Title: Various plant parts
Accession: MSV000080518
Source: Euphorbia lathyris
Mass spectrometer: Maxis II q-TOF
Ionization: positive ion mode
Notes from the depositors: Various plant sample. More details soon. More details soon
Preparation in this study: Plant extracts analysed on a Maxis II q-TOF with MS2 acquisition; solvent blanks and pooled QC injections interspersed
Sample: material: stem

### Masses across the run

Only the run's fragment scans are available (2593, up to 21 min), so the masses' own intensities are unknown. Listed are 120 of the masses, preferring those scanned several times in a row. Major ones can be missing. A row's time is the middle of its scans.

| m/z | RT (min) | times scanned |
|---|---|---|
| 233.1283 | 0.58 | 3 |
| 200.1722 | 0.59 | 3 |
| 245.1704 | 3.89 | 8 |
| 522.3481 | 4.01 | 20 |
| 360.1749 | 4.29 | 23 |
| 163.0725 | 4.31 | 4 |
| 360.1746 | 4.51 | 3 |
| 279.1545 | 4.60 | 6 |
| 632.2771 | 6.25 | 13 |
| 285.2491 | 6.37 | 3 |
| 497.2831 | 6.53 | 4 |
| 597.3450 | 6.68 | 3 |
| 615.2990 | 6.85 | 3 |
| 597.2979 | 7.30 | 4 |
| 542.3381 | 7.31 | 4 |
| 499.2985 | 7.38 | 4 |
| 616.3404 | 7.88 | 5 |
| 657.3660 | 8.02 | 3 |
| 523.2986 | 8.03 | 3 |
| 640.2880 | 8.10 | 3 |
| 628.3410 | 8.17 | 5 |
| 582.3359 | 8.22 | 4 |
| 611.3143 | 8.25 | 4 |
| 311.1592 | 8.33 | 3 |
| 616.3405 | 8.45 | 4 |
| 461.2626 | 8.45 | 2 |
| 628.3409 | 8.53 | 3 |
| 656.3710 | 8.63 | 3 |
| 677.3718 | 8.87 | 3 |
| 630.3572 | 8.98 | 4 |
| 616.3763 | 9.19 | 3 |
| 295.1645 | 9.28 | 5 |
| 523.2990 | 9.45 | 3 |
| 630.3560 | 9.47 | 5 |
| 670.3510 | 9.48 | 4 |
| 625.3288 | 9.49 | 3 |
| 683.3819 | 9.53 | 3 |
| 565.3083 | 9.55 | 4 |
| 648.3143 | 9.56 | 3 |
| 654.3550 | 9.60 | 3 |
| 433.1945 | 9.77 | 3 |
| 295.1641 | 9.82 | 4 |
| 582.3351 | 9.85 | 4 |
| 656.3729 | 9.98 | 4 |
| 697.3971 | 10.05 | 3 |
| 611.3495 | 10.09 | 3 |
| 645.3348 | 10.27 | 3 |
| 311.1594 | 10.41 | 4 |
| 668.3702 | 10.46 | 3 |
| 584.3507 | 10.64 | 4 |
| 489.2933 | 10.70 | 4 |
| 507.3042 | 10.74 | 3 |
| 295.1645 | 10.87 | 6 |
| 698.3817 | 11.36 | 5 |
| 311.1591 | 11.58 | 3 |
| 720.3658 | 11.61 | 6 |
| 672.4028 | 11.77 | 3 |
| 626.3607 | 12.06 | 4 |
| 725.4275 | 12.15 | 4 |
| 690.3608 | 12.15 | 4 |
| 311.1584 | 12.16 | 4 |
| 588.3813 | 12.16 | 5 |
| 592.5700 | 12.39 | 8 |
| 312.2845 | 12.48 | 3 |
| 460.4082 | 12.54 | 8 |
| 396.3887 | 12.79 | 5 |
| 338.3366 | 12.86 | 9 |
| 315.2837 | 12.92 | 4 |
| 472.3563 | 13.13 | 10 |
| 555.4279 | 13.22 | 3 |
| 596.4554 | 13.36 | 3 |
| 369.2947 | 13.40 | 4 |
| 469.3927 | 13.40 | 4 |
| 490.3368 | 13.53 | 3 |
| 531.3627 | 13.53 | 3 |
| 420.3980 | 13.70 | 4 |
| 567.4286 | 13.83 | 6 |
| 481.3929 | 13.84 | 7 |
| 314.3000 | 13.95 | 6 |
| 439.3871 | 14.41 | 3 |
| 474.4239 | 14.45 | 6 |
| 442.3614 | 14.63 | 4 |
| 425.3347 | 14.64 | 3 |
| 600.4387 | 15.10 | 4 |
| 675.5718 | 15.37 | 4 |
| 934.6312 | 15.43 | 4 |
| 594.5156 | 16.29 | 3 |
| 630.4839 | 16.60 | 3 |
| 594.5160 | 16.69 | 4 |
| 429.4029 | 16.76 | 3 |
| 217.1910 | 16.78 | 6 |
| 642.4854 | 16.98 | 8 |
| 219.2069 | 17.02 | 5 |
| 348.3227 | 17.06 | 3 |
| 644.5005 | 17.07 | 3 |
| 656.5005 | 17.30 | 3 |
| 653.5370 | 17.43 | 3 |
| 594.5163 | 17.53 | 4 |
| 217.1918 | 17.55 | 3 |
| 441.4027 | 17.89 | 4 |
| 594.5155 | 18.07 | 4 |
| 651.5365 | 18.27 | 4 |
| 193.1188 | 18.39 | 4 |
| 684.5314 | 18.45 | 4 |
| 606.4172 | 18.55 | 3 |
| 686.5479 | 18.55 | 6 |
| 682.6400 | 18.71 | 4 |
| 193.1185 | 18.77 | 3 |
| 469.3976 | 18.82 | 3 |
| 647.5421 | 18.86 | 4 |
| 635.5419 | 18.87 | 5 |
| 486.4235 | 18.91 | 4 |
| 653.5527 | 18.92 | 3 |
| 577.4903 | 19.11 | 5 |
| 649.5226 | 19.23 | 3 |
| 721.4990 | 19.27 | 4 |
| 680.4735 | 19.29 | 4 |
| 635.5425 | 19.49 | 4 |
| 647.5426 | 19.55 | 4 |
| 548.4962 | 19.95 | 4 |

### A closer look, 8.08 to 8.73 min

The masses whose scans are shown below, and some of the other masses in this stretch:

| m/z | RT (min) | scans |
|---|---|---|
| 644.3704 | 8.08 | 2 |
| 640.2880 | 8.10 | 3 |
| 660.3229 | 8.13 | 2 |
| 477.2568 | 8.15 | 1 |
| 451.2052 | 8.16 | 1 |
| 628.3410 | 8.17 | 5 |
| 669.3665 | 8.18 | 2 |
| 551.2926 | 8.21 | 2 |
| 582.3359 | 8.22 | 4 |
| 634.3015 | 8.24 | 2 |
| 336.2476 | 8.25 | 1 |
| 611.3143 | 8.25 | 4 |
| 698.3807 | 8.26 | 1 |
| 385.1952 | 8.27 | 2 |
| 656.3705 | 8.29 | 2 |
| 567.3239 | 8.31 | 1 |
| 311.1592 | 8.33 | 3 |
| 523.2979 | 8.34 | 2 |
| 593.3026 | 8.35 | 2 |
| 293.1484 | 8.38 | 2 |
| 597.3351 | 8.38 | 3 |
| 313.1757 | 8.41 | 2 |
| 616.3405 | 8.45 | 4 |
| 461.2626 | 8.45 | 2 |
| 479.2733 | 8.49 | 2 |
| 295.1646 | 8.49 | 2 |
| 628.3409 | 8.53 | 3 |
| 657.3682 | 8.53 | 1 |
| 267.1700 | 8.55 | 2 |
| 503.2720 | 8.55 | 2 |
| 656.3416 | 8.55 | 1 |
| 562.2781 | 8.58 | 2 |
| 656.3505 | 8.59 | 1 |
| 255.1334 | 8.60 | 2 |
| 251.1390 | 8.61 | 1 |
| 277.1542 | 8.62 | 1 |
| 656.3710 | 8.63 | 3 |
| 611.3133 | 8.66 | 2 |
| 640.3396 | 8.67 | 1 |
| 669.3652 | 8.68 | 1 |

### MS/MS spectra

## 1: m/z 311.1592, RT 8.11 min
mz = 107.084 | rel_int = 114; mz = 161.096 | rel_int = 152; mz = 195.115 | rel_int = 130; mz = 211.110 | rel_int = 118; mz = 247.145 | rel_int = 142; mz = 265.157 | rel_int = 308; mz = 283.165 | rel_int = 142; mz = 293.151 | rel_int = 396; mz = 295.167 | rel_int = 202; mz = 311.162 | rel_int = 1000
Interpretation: Neutral losses: CO to 283.165, CH2O2 + H2O to 247.145. Formula candidates: C13H28O6P+, score 0.42. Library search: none.

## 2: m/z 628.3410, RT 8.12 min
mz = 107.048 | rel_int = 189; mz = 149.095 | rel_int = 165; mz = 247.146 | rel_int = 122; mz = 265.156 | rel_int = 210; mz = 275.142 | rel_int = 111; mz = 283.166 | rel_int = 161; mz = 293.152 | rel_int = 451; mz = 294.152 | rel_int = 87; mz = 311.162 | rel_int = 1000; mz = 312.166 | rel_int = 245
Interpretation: Likely formula C35H46O9 ([M+NH4]+, ion C35H50NO9+). This scan alone may not settle the call. (p = 0.73).
Annotated peaks:
- 107.048: C7H7O+
- 149.095: C10H13O+
- 247.146: C19H19+
- 265.156: C19H21O+
- 275.142: C20H19O+
- 283.166: C19H23O2+
- 293.152: C20H21O2+
- 294.152: C12H24NO7+
- 311.162: C20H23O3+

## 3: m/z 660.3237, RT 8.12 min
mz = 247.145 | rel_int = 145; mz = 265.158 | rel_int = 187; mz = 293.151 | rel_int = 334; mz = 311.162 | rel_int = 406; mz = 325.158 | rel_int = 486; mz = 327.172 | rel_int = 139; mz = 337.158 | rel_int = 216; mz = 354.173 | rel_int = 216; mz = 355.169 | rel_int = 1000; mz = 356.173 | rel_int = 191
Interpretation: Formula candidates: C31H50NO14+, score 0.41. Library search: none.

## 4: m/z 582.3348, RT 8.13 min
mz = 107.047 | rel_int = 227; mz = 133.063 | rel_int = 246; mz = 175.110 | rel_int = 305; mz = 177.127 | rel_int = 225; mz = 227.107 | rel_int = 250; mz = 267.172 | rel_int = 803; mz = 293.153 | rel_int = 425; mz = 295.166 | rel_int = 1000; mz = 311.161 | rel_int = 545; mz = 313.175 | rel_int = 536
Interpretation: Likely formula C34H44O7 ([M+NH4]+, ion C34H48NO7+). (p = 0.93). Class: Prenol lipids.
Annotated peaks:
- 107.047: C7H7O+
- 133.063: C9H9O+
- 175.110: C12H15O+
- 177.127: C12H17O+
- 227.107: C15H15O2+
- 267.172: C19H23O+
- 293.153: C20H21O2+
- 295.166: C20H23O2+
- 311.161: C20H23O3+
- 313.175: C20H25O3+

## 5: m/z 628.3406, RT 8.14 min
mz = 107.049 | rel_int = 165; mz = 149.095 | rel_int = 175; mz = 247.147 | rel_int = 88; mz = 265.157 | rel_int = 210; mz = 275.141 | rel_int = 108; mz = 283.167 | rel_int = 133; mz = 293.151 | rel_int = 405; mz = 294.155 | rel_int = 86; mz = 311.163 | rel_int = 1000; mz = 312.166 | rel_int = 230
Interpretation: Likely formula C35H46O9 ([M+NH4]+, ion C35H50NO9+). This scan alone may not settle the call. (p = 0.79).
Annotated peaks:
- 107.049: C7H7O+
- 149.095: C10H13O+
- 247.147: C19H19+
- 265.157: C19H21O+
- 275.141: C20H19O+
- 283.167: C19H23O2+
- 293.151: C20H21O2+
- 311.163: C20H23O3+

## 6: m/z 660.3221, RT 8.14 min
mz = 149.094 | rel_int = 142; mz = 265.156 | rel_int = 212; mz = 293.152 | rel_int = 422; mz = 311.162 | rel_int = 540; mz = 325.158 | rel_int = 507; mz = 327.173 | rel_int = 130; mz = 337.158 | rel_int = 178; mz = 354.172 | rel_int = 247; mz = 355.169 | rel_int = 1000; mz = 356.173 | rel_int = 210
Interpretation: Formula candidates: C31H50NO14+, score 0.25. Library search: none.

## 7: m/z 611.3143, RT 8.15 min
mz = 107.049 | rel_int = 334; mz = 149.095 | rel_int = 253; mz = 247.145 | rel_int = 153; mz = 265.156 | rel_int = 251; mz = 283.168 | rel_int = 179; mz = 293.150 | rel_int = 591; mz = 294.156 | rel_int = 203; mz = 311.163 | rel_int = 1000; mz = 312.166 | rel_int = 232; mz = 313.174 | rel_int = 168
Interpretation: Likely formula C35H46O9 ([M+H]+, ion C35H47O9+). This scan alone may not settle the call. (p = 0.73).
Annotated peaks:
- 107.049: C7H7O+
- 149.095: C10H13O+
- 247.145: C19H19+
- 265.156: C19H21O+
- 283.168: C19H23O2+
- 293.150: C20H21O2+
- 311.163: C20H23O3+

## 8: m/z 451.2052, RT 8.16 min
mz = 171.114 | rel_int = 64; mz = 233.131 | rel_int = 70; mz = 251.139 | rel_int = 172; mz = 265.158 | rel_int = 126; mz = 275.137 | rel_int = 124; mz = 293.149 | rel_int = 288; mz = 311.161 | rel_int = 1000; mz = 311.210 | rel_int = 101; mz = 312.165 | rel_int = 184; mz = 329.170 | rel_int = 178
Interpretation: Formula candidates: C22H31N2O8+, score 0.18. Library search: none.

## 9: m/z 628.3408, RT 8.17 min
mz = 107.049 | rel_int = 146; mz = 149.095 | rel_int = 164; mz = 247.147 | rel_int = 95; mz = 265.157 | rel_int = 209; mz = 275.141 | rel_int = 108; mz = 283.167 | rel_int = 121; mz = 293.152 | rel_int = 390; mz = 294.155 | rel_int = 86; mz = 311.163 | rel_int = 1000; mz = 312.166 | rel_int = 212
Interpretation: Likely formula C35H46O9 ([M+NH4]+, ion C35H50NO9+). This scan alone may not settle the call. (p = 0.78).
Annotated peaks:
- 107.049: C7H7O+
- 149.095: C10H13O+
- 247.147: C19H19+
- 265.157: C19H21O+
- 275.141: C20H19O+
- 283.167: C19H23O2+
- 293.152: C20H21O2+
- 311.163: C20H23O3+

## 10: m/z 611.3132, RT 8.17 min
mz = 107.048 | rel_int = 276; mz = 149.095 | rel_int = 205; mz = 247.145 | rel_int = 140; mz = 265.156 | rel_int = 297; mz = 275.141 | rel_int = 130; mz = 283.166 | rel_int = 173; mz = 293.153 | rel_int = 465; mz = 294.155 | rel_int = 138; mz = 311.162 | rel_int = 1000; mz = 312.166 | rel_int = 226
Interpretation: Likely formula C35H46O9 ([M+H]+, ion C35H47O9+). This scan alone may not settle the call. (p = 0.73).
Annotated peaks:
- 107.048: C7H7O+
- 149.095: C10H13O+
- 247.145: C19H19+
- 265.156: C19H21O+
- 275.141: C20H19O+
- 283.166: C19H23O2+
- 293.153: C20H21O2+
- 311.162: C20H23O3+

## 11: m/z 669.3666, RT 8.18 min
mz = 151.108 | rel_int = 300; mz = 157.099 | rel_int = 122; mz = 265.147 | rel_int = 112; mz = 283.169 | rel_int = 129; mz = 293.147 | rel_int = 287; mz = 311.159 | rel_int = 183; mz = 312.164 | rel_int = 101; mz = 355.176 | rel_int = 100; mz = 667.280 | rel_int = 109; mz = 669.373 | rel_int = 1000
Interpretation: No confident formula. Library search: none.

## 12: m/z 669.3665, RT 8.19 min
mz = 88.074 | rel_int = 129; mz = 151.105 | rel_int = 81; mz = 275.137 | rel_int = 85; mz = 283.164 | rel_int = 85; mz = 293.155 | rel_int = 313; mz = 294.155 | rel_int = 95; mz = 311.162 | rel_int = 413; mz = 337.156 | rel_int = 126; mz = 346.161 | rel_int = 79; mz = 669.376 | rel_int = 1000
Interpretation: Low-mass fragments fit 88.074 C4H10NO+. No confident formula. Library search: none.

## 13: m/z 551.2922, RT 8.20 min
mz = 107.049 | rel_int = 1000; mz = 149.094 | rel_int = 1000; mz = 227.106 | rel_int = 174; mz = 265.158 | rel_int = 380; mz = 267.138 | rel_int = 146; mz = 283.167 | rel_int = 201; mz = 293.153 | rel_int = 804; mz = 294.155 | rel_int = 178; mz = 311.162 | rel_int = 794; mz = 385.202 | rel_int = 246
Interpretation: Ion formula probably C31H44NaO7+. This ion alone may not settle the call. (p = 0.67).
Annotated peaks:
- 107.049: C7H7O+
- 267.138: C18H19O2+

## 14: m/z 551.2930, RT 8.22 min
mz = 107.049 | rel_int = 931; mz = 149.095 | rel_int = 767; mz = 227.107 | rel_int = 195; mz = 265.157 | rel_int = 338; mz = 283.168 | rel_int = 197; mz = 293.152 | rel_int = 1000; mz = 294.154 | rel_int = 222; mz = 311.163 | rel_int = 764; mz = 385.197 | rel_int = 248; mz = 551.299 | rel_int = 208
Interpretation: Ion formula probably C31H44NaO7+. This ion alone may not settle the call. (p = 0.54).
Annotated peaks:
- 107.049: C7H7O+
- 227.107: C15H15O2+
- 551.299: C31H44NaO7+ precursor

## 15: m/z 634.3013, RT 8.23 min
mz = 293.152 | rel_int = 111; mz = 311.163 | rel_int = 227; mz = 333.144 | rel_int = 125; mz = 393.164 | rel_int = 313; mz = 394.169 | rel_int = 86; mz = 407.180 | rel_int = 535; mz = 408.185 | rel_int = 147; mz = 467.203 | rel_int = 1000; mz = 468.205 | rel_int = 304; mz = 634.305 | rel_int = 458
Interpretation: Ion formula probably C36H44NO9+. This scan alone may not settle the call. (p = 0.73).
Annotated peaks:
- 293.152: C20H21O2+
- 311.163: C20H23O3+
- 393.164: C24H25O5+
- 407.180: C25H27O5+
- 467.203: C27H31O7+
- 634.305: C36H44NO9+ precursor

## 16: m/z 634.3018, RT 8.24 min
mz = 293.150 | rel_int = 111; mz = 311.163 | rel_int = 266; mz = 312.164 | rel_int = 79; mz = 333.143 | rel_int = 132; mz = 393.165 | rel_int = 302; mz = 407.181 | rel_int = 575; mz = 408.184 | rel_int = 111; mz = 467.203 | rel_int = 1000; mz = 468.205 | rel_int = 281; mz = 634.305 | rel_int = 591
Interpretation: Likely formula C36H40O9 ([M+NH4]+, ion C36H44NO9+). This scan alone may not settle the call. (p = 0.79).
Annotated peaks:
- 293.150: C20H21O2+
- 311.163: C20H23O3+
- 393.165: C24H25O5+
- 407.181: C25H27O5+
- 467.203: C27H31O7+
- 634.305: C36H44NO9+ precursor

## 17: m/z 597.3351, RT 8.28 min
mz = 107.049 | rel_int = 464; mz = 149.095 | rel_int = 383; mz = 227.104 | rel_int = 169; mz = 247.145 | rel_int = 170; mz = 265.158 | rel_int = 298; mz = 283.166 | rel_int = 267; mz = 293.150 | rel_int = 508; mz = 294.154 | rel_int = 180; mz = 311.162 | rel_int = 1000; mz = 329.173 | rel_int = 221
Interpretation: Ion formula probably C35H49O8+. This scan alone may not settle the call. (p = 0.57).
Annotated peaks:
- 107.049: C7H7O+
- 149.095: C10H13O+
- 227.104: C15H15O2+
- 247.145: C19H19+
- 265.158: C19H21O+
- 283.166: C19H23O2+
- 293.150: C20H21O2+
- 311.162: C20H23O3+
- 329.173: C20H25O4+

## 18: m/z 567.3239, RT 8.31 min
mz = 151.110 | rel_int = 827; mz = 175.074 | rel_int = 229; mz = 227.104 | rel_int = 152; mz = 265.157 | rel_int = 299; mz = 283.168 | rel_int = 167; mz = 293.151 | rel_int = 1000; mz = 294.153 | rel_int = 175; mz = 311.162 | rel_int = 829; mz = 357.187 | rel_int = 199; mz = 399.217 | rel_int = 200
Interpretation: Ion formula probably C32H48NaO7+. This ion alone may not settle the call. (p = 0.51)

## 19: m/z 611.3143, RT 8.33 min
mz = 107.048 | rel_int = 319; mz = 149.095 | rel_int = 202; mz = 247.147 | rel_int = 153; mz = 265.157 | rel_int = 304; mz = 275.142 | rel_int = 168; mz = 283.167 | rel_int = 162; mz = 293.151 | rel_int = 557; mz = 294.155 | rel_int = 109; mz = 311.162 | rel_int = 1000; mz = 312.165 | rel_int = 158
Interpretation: Likely formula C35H46O9 ([M+H]+, ion C35H47O9+). (p = 0.86). Class: Prenol lipids.
Annotated peaks:
- 107.048: C7H7O+
- 149.095: C10H13O+
- 247.147: C19H19+
- 265.157: C19H21O+
- 275.142: C20H19O+
- 283.167: C19H23O2+
- 293.151: C20H21O2+
- 311.162: C20H23O3+

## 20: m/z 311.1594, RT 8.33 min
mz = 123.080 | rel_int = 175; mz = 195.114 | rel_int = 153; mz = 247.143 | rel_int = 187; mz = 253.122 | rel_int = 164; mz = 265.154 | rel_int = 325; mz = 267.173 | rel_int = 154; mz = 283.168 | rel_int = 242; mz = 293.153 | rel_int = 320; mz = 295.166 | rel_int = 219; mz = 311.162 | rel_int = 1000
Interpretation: Ion formula probably C20H23O3+. (p = 0.60).
Annotated peaks:
- 123.080: C8H11O+
- 195.114: C15H15+
- 253.122: C17H17O2+ loss of C3H6O
- 267.173: C19H23O+ loss of CO2
- 283.168: C19H23O2+ loss of CO
- 293.153: C20H21O2+ loss of H2O
- 311.162: C20H23O3+ precursor

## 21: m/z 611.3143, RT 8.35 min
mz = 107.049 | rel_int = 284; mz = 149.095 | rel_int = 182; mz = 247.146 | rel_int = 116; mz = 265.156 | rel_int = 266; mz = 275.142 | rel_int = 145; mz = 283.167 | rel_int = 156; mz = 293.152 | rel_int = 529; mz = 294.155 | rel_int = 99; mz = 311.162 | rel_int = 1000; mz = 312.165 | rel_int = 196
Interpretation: Likely formula C35H46O9 ([M+H]+, ion C35H47O9+). This scan alone may not settle the call. (p = 0.80).
Annotated peaks:
- 107.049: C7H7O+
- 149.095: C10H13O+
- 247.146: C19H19+
- 265.156: C19H21O+
- 275.142: C20H19O+
- 283.167: C19H23O2+
- 293.152: C20H21O2+
- 311.162: C20H23O3+

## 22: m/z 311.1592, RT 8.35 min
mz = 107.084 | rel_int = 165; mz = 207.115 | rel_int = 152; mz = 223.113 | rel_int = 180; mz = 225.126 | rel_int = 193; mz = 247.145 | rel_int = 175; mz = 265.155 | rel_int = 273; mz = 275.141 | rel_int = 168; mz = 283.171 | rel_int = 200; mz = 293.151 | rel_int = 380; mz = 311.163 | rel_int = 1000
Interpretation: Neutral losses: H2O to 293.151, CH2O2 to 265.155, CH2O2 + H2O to 247.145. No confident formula. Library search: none.

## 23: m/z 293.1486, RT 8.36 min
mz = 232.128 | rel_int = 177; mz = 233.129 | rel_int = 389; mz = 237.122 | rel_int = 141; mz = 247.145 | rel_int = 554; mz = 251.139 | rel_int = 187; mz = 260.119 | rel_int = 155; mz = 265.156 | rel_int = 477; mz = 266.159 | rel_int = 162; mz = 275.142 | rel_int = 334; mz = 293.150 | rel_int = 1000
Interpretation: Neutral losses: C2H2O to 251.139, CH2O2 to 247.145, C2H4O2 to 233.129. Formula candidates: C15H21N2O4+, score 0.75. If right, neutral C15H20N2O4, [M+H]+. If C15H21N2O4+: fragment formulas: 275.142 C15H19N2O3+, 265.156 C14H21N2O3+, 251.139 C13H19N2O3+, 247.145 C14H19N2O2+, 237.122 C12H17N2O3+, 233.129 C13H17N2O2+. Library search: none.

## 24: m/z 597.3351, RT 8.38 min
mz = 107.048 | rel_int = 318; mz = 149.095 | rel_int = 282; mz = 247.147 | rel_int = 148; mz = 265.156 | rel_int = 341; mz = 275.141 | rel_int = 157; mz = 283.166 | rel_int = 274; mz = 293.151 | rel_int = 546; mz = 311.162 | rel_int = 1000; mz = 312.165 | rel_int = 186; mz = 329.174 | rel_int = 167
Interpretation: Ion formula probably C35H49O8+. This scan alone may not settle the call. (p = 0.54).
Annotated peaks:
- 107.048: C7H7O+
- 149.095: C10H13O+
- 247.147: C19H19+
- 265.156: C19H21O+
- 275.141: C20H19O+
- 283.166: C19H23O2+
- 293.151: C20H21O2+
- 311.162: C20H23O3+
- 329.174: C20H25O4+

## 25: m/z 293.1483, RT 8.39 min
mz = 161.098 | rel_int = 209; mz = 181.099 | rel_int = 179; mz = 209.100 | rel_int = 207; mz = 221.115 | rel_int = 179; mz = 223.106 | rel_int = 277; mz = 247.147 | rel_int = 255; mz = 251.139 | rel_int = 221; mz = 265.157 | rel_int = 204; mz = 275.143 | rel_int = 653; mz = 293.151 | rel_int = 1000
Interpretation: Neutral losses: C2H2O to 251.139. No confident formula. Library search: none.

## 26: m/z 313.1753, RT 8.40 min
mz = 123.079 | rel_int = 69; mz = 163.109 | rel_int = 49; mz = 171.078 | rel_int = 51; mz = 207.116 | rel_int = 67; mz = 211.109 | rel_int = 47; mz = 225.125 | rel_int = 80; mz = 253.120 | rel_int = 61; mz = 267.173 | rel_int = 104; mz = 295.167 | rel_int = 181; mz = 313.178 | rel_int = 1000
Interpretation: Formula candidates: C15H25N2O5+, score 0.84. If right, neutral C15H24N2O5, [M+H]+. If C15H25N2O5+: fragments: 295.167 C15H23N2O4+, 267.173 C14H23N2O3+, 253.120 C12H17N2O4+, 225.125 C11H17N2O3+, 211.109 C10H15N2O3+, 171.078 C7H11N2O3+, 123.079 C8H11O+. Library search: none.

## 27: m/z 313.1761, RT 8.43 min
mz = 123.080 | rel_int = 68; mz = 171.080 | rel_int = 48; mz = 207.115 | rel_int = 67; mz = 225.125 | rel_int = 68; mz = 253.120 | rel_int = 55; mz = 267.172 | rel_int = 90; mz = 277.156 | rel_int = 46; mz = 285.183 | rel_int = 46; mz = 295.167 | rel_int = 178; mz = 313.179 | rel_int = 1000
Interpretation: Ion formula probably C20H25O3+. This scan alone may not settle the call. (p = 0.81).
Annotated peaks:
- 123.080: C8H11O+
- 171.080: C12H11O+
- 207.115: C16H15+
- 225.125: C16H17O+ loss of C4H8O2
- 253.120: C17H17O2+ loss of C3H8O
- 267.172: C19H23O+ loss of CH2O2
- 277.156: C20H21O+ loss of 2 H2O
- 285.183: C19H25O2+ loss of CO
- 295.167: C20H23O2+ loss of H2O
- 313.179: C20H25O3+ precursor

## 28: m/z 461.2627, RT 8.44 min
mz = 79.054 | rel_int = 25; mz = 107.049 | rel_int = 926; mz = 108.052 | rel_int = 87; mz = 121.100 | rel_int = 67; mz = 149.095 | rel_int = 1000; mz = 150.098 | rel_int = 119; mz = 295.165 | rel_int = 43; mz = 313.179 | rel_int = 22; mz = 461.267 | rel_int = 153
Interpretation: Formula candidates: C25H37N2O6+, score 0.08. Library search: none.

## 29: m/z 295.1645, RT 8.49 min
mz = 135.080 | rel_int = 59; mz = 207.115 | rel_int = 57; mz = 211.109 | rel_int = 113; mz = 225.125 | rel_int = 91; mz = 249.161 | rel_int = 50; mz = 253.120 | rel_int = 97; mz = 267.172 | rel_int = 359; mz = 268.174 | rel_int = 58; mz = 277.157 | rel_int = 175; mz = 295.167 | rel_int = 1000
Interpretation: Neutral losses: CH2O2 to 249.161. Formula candidates: C15H23N2O4+, score 0.90. If right, neutral C15H22N2O4, [M+H]+. If C15H23N2O4+: fragments: 277.157 C15H21N2O3+, 267.172 C14H23N2O3+, 253.120 C12H17N2O4+, 249.161 C14H21N2O2+, 225.125 C11H17N2O3+, 211.109 C10H15N2O3+, 135.080 C9H11O+. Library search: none.

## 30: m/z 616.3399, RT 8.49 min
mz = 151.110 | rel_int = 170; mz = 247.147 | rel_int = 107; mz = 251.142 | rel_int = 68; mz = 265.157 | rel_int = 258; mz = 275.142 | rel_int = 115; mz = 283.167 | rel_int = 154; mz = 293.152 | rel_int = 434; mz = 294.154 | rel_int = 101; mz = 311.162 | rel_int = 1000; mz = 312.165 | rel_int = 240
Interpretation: Likely formula C34H46O9 ([M+NH4]+, ion C34H50NO9+). (p = 0.99). Class: Prenol lipids.
Annotated peaks:
- 151.110: C10H15O+
- 247.147: C19H19+
- 251.142: C18H19O+
- 265.157: C19H21O+
- 275.142: C20H19O+
- 283.167: C19H23O2+
- 293.152: C20H21O2+
- 311.162: C20H23O3+

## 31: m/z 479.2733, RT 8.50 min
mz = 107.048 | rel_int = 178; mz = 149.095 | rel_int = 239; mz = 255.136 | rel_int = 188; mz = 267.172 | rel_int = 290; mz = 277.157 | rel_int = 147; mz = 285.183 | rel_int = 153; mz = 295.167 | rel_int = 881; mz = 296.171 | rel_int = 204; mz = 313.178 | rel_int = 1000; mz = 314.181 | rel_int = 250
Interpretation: Ion formula probably C30H39O5+. This scan alone may not settle the call. (p = 0.67).
Annotated peaks:
- 107.048: C7H7O+
- 149.095: C10H13O+
- 255.136: C17H19O2+
- 267.172: C19H23O+
- 277.157: C20H21O+
- 285.183: C19H25O2+
- 295.167: C20H23O2+
- 313.178: C20H25O3+

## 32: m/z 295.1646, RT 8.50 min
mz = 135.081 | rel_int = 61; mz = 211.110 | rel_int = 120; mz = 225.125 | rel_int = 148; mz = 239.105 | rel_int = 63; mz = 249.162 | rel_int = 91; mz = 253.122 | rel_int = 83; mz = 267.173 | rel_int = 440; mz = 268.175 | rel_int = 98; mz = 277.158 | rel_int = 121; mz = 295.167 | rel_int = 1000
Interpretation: Formula candidates: C15H23N2O4+, score 0.79. If right, neutral C15H22N2O4, [M+H]+. If C15H23N2O4+: peaks explained: 267.173 C14H23N2O3+, 249.162 C14H21N2O2+, 225.125 C11H17N2O3+, 135.081 C9H11O+. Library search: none.

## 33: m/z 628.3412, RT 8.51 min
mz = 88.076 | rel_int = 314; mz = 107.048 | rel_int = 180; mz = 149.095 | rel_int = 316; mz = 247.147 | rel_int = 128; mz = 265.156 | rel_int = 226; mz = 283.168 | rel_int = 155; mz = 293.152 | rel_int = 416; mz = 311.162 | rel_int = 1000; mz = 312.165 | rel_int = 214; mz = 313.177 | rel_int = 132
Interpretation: Ion formula probably C35H50NO9+. This scan alone may not settle the call. (p = 0.64).
Annotated peaks:
- 107.048: C7H7O+
- 149.095: C10H13O+
- 247.147: C19H19+
- 265.156: C19H21O+
- 283.168: C19H23O2+
- 293.152: C20H21O2+
- 311.162: C20H23O3+
- 313.177: C20H25O3+

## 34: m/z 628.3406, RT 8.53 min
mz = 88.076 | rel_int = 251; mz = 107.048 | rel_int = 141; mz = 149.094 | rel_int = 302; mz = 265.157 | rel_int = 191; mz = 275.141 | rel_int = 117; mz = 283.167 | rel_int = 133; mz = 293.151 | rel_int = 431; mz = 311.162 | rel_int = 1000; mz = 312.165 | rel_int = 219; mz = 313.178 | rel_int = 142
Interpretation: Ion formula probably C35H50NO9+. This scan alone may not settle the call. (p = 0.52).
Annotated peaks:
- 107.048: C7H7O+
- 149.094: C10H13O+
- 265.157: C19H21O+
- 275.141: C20H19O+
- 283.167: C19H23O2+
- 293.151: C20H21O2+
- 311.162: C20H23O3+
- 313.178: C20H25O3+

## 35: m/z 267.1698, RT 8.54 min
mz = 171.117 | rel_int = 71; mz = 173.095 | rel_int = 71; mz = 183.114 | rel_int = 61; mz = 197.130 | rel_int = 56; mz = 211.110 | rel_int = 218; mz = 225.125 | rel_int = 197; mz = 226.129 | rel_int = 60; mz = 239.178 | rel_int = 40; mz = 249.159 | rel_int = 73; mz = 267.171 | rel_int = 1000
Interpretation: Neutral losses: H2O to 249.159. No confident formula. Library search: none.

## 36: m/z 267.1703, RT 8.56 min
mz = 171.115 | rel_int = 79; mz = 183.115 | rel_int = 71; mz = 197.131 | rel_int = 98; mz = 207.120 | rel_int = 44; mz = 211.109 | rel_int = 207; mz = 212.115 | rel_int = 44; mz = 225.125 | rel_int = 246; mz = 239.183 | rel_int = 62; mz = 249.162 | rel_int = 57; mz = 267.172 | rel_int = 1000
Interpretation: Ion formula probably C19H23O+. (p = 0.70).
Annotated peaks:
- 171.115: C13H15+ loss of C6H8O
- 183.115: C14H15+ loss of C5H8O
- 197.131: C15H17+ loss of C4H6O
- 211.109: C15H15O+ loss of C4H8
- 225.125: C16H17O+ loss of C3H6
- 249.162: C19H21+ loss of H2O
- 267.172: C19H23O+ precursor

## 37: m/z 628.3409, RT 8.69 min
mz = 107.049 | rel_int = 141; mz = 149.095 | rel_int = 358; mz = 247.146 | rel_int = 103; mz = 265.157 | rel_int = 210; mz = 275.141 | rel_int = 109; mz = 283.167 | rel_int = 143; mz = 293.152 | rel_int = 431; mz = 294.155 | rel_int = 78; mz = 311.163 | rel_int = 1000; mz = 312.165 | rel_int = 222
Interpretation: Formula candidates: C35H51NO7P+, score 0.19. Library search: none.

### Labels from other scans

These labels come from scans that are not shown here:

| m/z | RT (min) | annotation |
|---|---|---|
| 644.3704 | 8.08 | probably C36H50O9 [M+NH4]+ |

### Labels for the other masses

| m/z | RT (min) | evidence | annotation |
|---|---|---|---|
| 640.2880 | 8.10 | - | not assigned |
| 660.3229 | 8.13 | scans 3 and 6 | not assigned |
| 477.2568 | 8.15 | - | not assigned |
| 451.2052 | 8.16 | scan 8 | not assigned |
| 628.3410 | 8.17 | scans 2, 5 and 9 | probably C35H46O9 [M+NH4]+ |
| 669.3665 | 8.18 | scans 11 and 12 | not assigned |
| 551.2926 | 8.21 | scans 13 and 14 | tentatively C31H44NaO7+ |
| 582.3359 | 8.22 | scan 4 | probably C34H44O7 [M+NH4]+ |
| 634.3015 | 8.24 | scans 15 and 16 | probably C36H40O9 [M+NH4]+ |
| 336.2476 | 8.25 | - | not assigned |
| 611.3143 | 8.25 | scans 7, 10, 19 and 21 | probably C35H46O9 [M+H]+ |
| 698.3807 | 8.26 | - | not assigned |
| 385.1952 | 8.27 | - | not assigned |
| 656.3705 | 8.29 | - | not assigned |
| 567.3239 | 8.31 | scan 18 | tentatively C32H48NaO7+ |
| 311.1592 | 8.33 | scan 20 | tentatively C20H23O3+ |
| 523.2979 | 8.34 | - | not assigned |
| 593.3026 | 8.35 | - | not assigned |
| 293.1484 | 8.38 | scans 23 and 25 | not assigned |
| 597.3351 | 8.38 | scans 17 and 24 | tentatively C35H49O8+ |
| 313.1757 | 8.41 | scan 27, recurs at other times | tentatively C20H25O3+ (perhaps background, or a peak's tail) |
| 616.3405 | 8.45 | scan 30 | probably C34H46O9 [M+NH4]+ |
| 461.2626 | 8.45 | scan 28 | not assigned |
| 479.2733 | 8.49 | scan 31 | tentatively C30H39O5+ |
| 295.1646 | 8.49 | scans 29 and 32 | not assigned |
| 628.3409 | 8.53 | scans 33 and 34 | tentatively C35H50NO9+ |
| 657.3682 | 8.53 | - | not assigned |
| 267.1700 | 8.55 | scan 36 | tentatively C19H23O+ |
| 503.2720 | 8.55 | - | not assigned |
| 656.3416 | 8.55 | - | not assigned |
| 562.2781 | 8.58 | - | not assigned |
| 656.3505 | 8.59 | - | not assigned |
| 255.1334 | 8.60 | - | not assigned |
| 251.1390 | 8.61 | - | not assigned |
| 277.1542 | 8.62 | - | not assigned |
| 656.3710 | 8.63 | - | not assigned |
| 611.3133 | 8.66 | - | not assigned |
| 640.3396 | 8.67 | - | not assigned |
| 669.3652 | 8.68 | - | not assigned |